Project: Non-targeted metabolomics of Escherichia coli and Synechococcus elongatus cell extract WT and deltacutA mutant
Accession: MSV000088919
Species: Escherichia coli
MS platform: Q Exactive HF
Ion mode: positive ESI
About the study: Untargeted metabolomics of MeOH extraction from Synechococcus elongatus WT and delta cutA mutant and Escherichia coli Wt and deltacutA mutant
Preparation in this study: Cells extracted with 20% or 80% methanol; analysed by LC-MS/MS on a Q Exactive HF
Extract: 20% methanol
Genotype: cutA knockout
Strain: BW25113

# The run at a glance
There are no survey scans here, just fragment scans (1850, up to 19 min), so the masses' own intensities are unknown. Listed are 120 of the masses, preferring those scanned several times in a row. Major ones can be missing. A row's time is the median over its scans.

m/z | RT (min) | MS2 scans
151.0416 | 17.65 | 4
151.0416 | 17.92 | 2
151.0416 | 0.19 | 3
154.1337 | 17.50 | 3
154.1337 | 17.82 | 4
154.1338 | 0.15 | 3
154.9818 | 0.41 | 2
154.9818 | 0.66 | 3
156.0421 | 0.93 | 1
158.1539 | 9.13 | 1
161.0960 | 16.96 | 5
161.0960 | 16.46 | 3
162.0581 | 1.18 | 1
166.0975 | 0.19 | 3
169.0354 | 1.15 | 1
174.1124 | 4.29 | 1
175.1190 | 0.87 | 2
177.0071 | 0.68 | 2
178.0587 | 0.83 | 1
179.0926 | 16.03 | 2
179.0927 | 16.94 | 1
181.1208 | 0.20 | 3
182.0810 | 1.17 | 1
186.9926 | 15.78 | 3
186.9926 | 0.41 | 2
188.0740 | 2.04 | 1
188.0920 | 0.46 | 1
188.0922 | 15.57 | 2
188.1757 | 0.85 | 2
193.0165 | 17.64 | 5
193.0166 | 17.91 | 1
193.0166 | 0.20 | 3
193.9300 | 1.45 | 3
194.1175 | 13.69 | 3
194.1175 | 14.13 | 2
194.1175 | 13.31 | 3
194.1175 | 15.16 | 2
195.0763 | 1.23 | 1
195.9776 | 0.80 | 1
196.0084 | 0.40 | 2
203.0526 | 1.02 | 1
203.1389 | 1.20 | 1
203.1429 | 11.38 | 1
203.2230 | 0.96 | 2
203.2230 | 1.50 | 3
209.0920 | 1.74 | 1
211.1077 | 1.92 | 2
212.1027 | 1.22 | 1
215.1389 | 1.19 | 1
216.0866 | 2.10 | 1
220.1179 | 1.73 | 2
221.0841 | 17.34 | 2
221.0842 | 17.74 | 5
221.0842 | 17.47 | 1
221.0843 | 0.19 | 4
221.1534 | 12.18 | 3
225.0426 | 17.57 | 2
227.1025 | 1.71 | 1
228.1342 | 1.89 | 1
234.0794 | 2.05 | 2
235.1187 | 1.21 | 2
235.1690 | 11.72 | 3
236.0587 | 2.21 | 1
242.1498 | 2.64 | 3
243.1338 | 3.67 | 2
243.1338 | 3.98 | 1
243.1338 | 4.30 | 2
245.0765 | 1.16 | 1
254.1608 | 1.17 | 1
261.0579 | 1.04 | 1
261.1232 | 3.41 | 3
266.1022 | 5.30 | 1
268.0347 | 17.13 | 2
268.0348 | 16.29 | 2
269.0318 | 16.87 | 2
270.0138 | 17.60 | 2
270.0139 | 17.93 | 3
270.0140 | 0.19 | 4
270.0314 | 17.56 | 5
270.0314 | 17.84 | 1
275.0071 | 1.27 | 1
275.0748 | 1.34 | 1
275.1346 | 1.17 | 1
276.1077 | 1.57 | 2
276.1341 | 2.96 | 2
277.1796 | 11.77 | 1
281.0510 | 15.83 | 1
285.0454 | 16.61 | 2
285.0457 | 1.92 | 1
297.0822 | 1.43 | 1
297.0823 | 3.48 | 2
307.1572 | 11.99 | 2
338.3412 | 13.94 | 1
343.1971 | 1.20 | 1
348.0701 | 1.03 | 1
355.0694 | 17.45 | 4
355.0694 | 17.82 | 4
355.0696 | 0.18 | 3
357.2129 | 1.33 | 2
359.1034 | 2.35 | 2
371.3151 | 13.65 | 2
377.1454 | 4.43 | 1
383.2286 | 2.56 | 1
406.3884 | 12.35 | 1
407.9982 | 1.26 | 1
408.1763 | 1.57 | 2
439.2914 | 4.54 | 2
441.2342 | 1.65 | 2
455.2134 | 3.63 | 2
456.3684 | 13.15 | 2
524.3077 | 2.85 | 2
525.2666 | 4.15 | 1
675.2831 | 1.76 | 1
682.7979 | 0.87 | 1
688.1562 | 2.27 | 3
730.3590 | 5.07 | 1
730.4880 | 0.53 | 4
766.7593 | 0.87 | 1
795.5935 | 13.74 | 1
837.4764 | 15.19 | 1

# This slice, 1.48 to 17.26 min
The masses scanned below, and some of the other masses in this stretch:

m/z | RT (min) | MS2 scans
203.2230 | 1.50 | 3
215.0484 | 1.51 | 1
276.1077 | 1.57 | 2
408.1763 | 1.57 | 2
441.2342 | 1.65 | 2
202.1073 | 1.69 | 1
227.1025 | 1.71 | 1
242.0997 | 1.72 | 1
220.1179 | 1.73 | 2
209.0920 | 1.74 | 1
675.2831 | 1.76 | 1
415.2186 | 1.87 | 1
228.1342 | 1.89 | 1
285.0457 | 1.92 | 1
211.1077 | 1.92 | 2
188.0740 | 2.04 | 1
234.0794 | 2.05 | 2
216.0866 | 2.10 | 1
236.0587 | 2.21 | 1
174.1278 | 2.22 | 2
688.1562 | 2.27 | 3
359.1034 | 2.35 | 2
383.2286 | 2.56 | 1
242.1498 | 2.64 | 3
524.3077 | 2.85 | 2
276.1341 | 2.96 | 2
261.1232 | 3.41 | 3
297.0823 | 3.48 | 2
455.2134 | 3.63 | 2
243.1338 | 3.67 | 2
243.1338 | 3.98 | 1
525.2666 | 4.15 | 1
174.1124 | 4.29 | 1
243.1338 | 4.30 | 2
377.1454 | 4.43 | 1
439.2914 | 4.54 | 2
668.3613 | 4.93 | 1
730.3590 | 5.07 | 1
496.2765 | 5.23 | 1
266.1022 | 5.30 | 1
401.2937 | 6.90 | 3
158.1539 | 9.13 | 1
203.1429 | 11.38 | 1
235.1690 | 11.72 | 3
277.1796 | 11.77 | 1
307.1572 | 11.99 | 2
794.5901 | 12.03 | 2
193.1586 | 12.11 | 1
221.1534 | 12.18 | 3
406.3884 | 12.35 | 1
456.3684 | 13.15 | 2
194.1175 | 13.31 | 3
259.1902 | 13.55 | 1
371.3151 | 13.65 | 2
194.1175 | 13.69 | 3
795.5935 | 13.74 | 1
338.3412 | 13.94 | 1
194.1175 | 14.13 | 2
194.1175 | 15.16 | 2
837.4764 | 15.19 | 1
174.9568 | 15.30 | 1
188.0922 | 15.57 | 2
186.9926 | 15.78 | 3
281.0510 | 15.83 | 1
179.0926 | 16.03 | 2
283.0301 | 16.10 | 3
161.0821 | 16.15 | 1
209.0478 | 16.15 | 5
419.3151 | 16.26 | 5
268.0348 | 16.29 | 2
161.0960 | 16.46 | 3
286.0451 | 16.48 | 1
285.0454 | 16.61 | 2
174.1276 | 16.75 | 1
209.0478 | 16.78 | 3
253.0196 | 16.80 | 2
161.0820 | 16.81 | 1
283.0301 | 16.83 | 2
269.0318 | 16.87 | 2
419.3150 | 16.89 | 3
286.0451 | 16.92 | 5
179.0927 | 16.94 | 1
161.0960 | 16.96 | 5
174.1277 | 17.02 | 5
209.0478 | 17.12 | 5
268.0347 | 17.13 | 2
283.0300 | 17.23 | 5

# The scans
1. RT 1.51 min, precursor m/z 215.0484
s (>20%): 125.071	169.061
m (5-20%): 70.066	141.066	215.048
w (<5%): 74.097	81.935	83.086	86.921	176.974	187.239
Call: Tentative composition C8H11N2O3S+. Estimated probability 0.80.
Assigned peaks:
- 70.066 C4H8N+
- 125.071 C6H9N2O+ (loss of C2H2O2S)
- 141.066 C6H9N2O2+ (loss of C2H2OS)
- 169.061 C7H9N2O3+ (loss of CH2S)
- 215.048 C8H11N2O3S+ (precursor)

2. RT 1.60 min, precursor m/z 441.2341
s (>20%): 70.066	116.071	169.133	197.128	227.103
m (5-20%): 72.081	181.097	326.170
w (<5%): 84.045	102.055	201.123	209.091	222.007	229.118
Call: C20H33N4O7+; most likely C20H32N4O7 as [M+H]+. No structure assigned. Estimated probability 0.99.
Ranked candidates for C20H32N4O7 [M+H]+:
- 22% CC(C)C(NC(=O)C1CCCN1)C(=O)NC(CCC(=O)O)C(=O)N1CCCC1C(=O)O (in silico)
- 78% not listed
Assigned peaks:
- 70.066 C4H8N+
- 72.081 C4H10N+
- 84.045 C4H6NO+
- 116.071 C5H10NO2+
- 169.133 C9H17N2O+
- 181.097 C9H13N2O2+
- 197.128 C10H17N2O2+
- 227.103 C10H15N2O4+
- 229.118 C10H17N2O4+

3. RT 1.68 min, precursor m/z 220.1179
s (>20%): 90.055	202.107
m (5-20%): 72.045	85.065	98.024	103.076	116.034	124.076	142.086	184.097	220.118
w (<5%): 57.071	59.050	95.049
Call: Putatively pantothenic acid (C9H17NO5, [M+H]+): C(C)(C)(CO)C(O)C(=O)NCCC(=O)O.
Assigned peaks:
- 57.071 C4H9+
- 59.050 C3H7O+
- 72.045 C3H6NO+
- 85.065 C5H9O+
- 90.055 C3H8NO2+
- 95.049 C6H7O+
- 98.024 C4H4NO2+
- 103.076 C5H11O2+
- 116.034 C4H6NO3+
- 124.076 C7H10NO+
- 142.086 C7H12NO2+ (loss of C2H6O3)
- 184.097 C9H14NO3+ (loss of 2 H2O)
- 202.107 C9H16NO4+ (loss of H2O)
- 220.118 C9H18NO5+ (precursor)

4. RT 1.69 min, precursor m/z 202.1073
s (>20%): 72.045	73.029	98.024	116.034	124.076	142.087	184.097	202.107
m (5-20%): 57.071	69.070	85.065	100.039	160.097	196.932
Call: Comes out with scan 3, and together they fit one molecule, C9H17NO5, as [M+H]+ there and [M+H-H2O]+ here. That would make the ion C9H16NO4+.
Assigned peaks:
- 57.071 C4H9+
- 69.070 C5H9+
- 72.045 C3H6NO+
- 73.029 C3H5O2+
- 85.065 C5H9O+
- 98.024 C4H4NO2+
- 100.039 C4H6NO2+
- 116.034 C4H6NO3+ (loss of C5H10O)
- 124.076 C7H10NO+ (loss of C2H6O3)
- 142.087 C7H12NO2+ (loss of C2H4O2)
- 160.097 C7H14NO3+ (loss of C2H2O)
- 184.097 C9H14NO3+ (loss of H2O)
- 202.107 C9H16NO4+ (precursor)

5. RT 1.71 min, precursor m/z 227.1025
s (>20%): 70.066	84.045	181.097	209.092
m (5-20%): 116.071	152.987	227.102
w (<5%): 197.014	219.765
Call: PyroGlu-Pro, C10H14N2O4, [M+H]+, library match (level 2). SMILES O=C1CCC(C(=O)N2CCCC2C(=O)O)N1.
Assigned peaks:
- 70.066 C4H8N+ pyrrolinium (proline/pyrrolidine immonium)
- 84.045 C4H6NO+
- 116.071 C5H10NO2+
- 181.097 C9H13N2O2+ (loss of CH2O2)
- 209.092 C10H13N2O3+ (loss of H2O)
- 227.102 C10H15N2O4+ (precursor)

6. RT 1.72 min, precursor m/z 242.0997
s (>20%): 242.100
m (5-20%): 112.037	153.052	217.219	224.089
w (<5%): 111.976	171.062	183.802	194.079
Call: Elutes with scan 3, and the two masses fit one molecule, C9H17NO5, as [M+H]+ there and [M+Na]+ here. C9H17NO5, seen as [M+Na]+. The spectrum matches pantothenic acid, C(C)(C)(CO)C(O)C(=O)NCCC(=O)O (MSI level 2).
Assigned peaks:
- 112.037 C3H7NNaO2+
- 153.052 C6H10NaO3+ (loss of C3H7NO2)
- 171.062 C6H12NaO4+ (loss of C3H5NO)
- 194.079 C8H13NNaO3+ (loss of CH4O2)
- 224.089 C9H15NNaO4+ (loss of H2O)
- 242.100 C9H17NNaO5+ (precursor)

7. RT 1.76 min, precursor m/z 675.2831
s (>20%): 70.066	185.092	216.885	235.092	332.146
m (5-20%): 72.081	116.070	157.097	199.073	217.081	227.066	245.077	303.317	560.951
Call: C27H43N6O14+; most likely C27H42N6O14 as [M+H]+. No structure assigned. Estimated probability 0.90.
Ranked candidates for C27H42N6O14 [M+H]+:
- 10% CC(C)C(NC(=O)C(CC(=O)O)NC(=O)C(N)CCC(=O)O)C(=O)N1CCCC1C(=O)NC(CO)C(=O)NC(CCC(=O)O)C(=O)O (in silico)
- 90% not listed
Assigned peaks:
- 70.066 C4H8N+
- 72.081 C4H10N+
- 116.070 C5H10NO2+
- 157.097 C7H13N2O2+
- 185.092 C8H13N2O3+
- 199.073 C9H7N6+
- 217.081 C8H13N2O5+
- 227.066 C9H11N2O5+
- 245.077 C9H13N2O6+
- 332.146 C13H22N3O7+

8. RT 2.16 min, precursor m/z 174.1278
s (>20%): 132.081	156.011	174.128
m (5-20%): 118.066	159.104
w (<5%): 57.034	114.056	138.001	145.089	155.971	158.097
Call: C12H16N+; most likely C12H15N as [M+H]+. No structure assigned.

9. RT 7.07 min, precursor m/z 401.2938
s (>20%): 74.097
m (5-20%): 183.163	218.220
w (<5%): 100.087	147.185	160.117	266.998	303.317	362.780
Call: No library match. Tentative formulas, best first: C28H37N2+, score 0.09. Small ions: 74.097 C4H12N+.

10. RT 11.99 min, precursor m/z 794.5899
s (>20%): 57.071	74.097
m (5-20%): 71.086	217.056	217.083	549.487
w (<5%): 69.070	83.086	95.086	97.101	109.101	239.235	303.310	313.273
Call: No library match. Formula: undetermined. Small ions: 74.097 C4H12N+, 71.086 C5H11+.

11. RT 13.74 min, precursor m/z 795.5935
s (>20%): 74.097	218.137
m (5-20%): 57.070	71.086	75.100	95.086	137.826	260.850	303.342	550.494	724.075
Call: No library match. Formula: undetermined. Small ions: 95.086 C7H11+, 74.097 C4H12N+, 57.070 C4H9+.

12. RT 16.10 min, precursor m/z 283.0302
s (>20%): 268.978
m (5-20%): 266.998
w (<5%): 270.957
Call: Likely inorganic or metal-containing ion. Estimated probability 0.80.

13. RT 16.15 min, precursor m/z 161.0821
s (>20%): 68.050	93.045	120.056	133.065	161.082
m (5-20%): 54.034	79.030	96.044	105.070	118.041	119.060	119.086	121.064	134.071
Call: Ion formula C8H9N4+; adduct and structure open. Estimated probability 1.00.
Assigned peaks:
- 54.034 C3H4N+
- 68.050 C4H6N+ (loss of C4H3N3)
- 79.030 C4H3N2+ (loss of C4H6N2)
- 93.045 C5H5N2+ (loss of C3H4N2)
- 119.060 C7H7N2+ (loss of CH2N2)
- 120.056 C6H6N3+ (loss of C2H3N)
- 121.064 C6H7N3+•
- 161.082 C8H9N4+ (precursor)

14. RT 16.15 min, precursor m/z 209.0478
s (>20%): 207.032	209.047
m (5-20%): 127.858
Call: Likely siloxane background ion. This scan alone may not settle the call. Estimated probability 0.93.

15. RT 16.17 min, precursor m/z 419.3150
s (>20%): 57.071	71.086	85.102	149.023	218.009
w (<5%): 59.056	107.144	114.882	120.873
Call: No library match. Formula: undetermined. Small ions: 149.023 C8H5O3+, 85.102 C6H13+, 71.086 C5H11+.

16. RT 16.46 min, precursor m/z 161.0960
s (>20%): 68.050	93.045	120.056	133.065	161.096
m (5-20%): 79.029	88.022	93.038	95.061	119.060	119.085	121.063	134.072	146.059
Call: Tentative composition C11H13O+. Estimated probability 0.66.
Assigned peaks:
- 119.085 C9H11+ (loss of C2H2O)
- 120.056 C8H8O+•
- 133.065 C9H9O+ (loss of C2H4)
- 161.096 C11H13O+ (precursor)

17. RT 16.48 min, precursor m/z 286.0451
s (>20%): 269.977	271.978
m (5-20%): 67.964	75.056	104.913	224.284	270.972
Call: Likely inorganic or metal-containing ion. This scan alone may not settle the call. Estimated probability 0.78.

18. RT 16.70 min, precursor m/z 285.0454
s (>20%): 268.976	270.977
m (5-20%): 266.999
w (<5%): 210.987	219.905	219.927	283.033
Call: Likely inorganic or metal-containing ion. Estimated probability 0.80.

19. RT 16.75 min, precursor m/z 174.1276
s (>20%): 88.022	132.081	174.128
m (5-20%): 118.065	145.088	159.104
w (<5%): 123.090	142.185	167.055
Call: Likely 2,2,4-Trimethyl-1,2-dihydroquinoline, CC1=CC(C)(C)Nc2ccccc21 (C12H15N, [M+H]+). Estimated probability 0.83.
Ranked candidates for C12H15N [M+H]+:
- 83% 2,2,4-Trimethyl-1,2-dihydroquinoline, CC1=CC(C)(C)Nc2ccccc21
- 17% not listed
Assigned peaks:
- 118.065 C8H8N+ (loss of C4H8)
- 132.081 C9H10N+ (loss of C3H6)
- 145.088 C10H11N+•
- 159.104 C11H13N+•
- 174.128 C12H16N+ (precursor)

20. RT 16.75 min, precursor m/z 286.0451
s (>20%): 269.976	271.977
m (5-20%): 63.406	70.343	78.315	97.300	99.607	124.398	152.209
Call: Likely inorganic or metal-containing ion. This scan alone may not settle the call. Estimated probability 0.78.

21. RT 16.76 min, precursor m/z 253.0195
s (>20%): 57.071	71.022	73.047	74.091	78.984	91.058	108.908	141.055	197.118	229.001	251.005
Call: Likely iron adduct ion: FeC7H17O4S+. This scan alone may not settle the call. Estimated probability 0.90.

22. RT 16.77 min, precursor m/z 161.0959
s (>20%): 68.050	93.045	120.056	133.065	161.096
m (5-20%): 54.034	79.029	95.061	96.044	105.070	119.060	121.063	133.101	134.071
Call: Tentative composition C11H13O+.

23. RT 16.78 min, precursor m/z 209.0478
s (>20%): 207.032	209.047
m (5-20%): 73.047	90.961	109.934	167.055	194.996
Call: Likely siloxane background ion. Estimated probability 0.95.

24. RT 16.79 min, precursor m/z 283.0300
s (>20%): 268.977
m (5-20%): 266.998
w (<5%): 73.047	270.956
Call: Likely inorganic or metal-containing ion. Estimated probability 0.80.

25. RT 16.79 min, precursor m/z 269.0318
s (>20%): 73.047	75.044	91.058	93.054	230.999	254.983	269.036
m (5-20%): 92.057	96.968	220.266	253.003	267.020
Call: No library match. Formula: undetermined. Small ions: 93.054 C3H9O3+, 75.044 C3H7O2+.

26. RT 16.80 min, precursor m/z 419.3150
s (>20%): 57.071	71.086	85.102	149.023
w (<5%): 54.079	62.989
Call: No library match. Formula: undetermined. Small ions: 85.102 C6H13+, 71.086 C5H11+.

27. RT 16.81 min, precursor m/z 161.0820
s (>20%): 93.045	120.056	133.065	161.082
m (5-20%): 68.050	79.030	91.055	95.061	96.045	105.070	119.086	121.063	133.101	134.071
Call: Ion formula C8H9N4+; adduct and structure open.

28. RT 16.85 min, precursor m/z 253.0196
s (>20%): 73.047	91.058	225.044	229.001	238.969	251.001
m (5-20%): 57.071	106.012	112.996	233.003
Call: Likely iron adduct ion: FeC7H17O4S+. Estimated probability 0.92.

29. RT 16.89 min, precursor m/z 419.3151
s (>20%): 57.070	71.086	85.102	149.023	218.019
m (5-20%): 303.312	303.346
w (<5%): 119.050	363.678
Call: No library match. Formula: undetermined. Small ions: 85.102 C6H13+, 71.086 C5H11+.

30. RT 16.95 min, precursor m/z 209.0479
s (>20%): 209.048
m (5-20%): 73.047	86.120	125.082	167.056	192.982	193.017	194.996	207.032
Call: Likely siloxane background ion. Estimated probability 0.95.

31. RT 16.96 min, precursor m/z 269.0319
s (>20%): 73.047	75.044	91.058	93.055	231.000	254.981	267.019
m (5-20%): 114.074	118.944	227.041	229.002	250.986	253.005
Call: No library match. Formula: undetermined. Small ions: 93.055 C3H9O3+, 75.044 C3H7O2+.

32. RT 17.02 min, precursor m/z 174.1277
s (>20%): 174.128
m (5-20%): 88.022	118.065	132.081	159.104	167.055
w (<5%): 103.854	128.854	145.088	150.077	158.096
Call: Likely 2,2,4-Trimethyl-1,2-dihydroquinoline, CC1=CC(C)(C)Nc2ccccc21 (C12H15N, [M+H]+). Estimated probability 0.83.
Ranked candidates for C12H15N [M+H]+:
- 83% 2,2,4-Trimethyl-1,2-dihydroquinoline, CC1=CC(C)(C)Nc2ccccc21
- 17% not listed
Assigned peaks:
- 118.065 C8H8N+ (loss of C4H8)
- 132.081 C9H10N+ (loss of C3H6)
- 145.088 C10H11N+•
- 158.096 C11H12N+ (loss of CH4)
- 159.104 C11H13N+•
- 174.128 C12H16N+ (precursor)

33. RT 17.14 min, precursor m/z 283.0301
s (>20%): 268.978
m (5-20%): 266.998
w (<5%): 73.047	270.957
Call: Likely inorganic or metal-containing ion. Estimated probability 0.80.

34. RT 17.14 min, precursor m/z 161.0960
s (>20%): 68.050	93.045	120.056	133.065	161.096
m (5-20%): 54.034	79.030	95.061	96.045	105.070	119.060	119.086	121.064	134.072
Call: Tentative composition C11H13O+.

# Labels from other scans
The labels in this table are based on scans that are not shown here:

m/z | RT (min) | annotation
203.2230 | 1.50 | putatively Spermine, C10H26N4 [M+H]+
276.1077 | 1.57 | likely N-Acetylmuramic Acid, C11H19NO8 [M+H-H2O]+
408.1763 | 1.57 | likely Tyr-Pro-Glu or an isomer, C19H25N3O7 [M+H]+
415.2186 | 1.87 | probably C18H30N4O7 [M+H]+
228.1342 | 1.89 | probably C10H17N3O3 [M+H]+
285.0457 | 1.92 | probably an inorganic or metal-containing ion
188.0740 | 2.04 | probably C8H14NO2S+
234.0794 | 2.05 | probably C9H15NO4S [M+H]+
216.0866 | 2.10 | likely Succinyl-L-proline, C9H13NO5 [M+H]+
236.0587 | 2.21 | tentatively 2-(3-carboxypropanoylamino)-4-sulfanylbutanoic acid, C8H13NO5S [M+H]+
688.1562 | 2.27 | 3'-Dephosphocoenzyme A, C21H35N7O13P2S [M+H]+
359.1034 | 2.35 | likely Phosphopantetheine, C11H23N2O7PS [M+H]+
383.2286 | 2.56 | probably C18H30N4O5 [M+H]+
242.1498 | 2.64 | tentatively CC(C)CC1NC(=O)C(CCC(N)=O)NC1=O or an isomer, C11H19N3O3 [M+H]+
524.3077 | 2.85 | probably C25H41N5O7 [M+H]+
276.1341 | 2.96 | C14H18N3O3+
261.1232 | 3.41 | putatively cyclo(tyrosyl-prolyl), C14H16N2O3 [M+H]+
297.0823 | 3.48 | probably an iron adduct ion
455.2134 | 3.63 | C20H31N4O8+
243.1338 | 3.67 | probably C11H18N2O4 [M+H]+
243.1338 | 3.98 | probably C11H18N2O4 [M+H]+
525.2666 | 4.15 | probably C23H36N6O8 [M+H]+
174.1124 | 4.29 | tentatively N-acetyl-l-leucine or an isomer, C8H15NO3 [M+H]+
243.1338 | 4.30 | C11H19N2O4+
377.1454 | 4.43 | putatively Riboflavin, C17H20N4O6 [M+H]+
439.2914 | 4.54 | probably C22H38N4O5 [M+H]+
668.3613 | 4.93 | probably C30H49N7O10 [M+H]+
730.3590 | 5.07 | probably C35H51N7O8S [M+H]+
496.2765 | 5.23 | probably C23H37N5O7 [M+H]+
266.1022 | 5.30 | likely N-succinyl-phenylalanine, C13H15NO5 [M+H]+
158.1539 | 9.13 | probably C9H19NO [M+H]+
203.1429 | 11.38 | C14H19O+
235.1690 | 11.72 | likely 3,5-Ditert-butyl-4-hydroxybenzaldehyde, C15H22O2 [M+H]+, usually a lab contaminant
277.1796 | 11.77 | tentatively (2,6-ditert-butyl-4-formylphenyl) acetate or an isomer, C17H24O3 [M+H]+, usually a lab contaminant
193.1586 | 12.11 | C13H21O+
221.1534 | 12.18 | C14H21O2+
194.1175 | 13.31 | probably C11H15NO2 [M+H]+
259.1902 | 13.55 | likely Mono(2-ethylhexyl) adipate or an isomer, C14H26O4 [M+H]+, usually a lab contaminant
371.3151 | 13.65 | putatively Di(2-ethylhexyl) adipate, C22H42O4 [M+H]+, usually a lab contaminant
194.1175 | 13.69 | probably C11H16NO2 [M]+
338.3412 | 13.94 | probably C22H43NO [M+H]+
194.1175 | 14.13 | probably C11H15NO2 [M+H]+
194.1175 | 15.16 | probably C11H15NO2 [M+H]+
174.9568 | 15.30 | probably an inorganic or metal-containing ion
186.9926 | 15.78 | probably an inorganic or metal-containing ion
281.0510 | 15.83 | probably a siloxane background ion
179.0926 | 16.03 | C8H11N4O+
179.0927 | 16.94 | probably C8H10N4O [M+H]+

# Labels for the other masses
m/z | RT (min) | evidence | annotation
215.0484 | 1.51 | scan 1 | tentatively C8H11N2O3S+
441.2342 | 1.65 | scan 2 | probably C20H32N4O7 [M+H]+
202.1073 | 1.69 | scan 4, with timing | probably [M+H-H2O]+ of the molecule that gives 220.1179 (putatively pantothenic acid)
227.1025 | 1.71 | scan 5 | putatively PyroGlu-Pro, C10H14N2O4 [M+H]+
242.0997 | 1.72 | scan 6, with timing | probably [M+Na]+ of the molecule that gives 220.1179 (putatively pantothenic acid)
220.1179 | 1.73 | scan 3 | putatively pantothenic acid, C9H17NO5 [M+H]+
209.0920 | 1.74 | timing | probably [M+H-H2O]+ of the molecule that gives 227.1025 (putatively PyroGlu-Pro)
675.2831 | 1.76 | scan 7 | probably C27H42N6O14 [M+H]+
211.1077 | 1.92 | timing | probably [M+H-NH3]+ of the molecule that gives 228.1342 (C10H17N3O3)
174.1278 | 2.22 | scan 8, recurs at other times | probably C12H15N [M+H]+ (perhaps background, or a peak's tail)
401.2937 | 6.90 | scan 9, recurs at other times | unassigned (perhaps background, or a peak's tail)
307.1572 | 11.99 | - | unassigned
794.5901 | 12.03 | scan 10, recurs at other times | unassigned (perhaps background, or a peak's tail)
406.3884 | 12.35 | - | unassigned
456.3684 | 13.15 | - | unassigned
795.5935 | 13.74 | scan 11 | unassigned
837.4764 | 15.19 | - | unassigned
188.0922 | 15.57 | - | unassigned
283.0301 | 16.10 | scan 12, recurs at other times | probably an inorganic or metal-containing ion (perhaps background, or a peak's tail)
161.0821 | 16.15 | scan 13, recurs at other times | C8H9N4+ (perhaps background, or a peak's tail)
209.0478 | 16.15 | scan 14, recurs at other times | probably a siloxane background ion (perhaps background, or a peak's tail)
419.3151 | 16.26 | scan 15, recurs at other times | unassigned (perhaps background, or a peak's tail)
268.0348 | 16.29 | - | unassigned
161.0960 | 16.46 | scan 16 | tentatively C11H13O+
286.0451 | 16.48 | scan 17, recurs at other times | probably an inorganic or metal-containing ion (perhaps background, or a peak's tail)
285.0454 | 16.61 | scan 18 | probably an inorganic or metal-containing ion
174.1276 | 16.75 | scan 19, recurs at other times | likely 2,2,4-Trimethyl-1,2-dihydroquinoline, C12H15N [M+H]+, usually a lab contaminant (perhaps background, or a peak's tail)
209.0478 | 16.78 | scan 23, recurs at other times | probably a siloxane background ion (perhaps background, or a peak's tail)
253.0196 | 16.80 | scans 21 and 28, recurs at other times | probably an iron adduct ion (perhaps background, or a peak's tail)
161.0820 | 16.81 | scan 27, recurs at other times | probably C8H9N4+ (perhaps background, or a peak's tail)
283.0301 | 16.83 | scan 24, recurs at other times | probably an inorganic or metal-containing ion (perhaps background, or a peak's tail)
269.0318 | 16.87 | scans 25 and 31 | unassigned
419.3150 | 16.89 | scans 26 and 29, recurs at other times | unassigned (perhaps background, or a peak's tail)
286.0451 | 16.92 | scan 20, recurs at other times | probably an inorganic or metal-containing ion (perhaps background, or a peak's tail)
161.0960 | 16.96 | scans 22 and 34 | tentatively C11H13O+
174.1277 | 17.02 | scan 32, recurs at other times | likely 2,2,4-Trimethyl-1,2-dihydroquinoline, C12H15N [M+H]+, usually a lab contaminant (perhaps background, or a peak's tail)
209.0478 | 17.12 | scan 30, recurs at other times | probably a siloxane background ion (perhaps background, or a peak's tail)
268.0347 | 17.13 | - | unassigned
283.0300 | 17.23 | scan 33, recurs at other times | probably an inorganic or metal-containing ion (perhaps background, or a peak's tail)

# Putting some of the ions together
- At 1.71 min, 2 masses probably come from one molecule, putatively PyroGlu-Pro (C10H14N2O4): 227.1025 [M+H]+ and 209.0920 [M+H-H2O]+.
- At 1.73 min, 3 masses probably come from one molecule, putatively pantothenic acid (C9H17NO5): 220.1179 [M+H]+, 242.0997 [M+Na]+ and 202.1073 [M+H-H2O]+.
- At 1.89 min, 2 masses probably come from one molecule, C10H17N3O3: 228.1342 [M+H]+ and 211.1077 [M+H-NH3]+.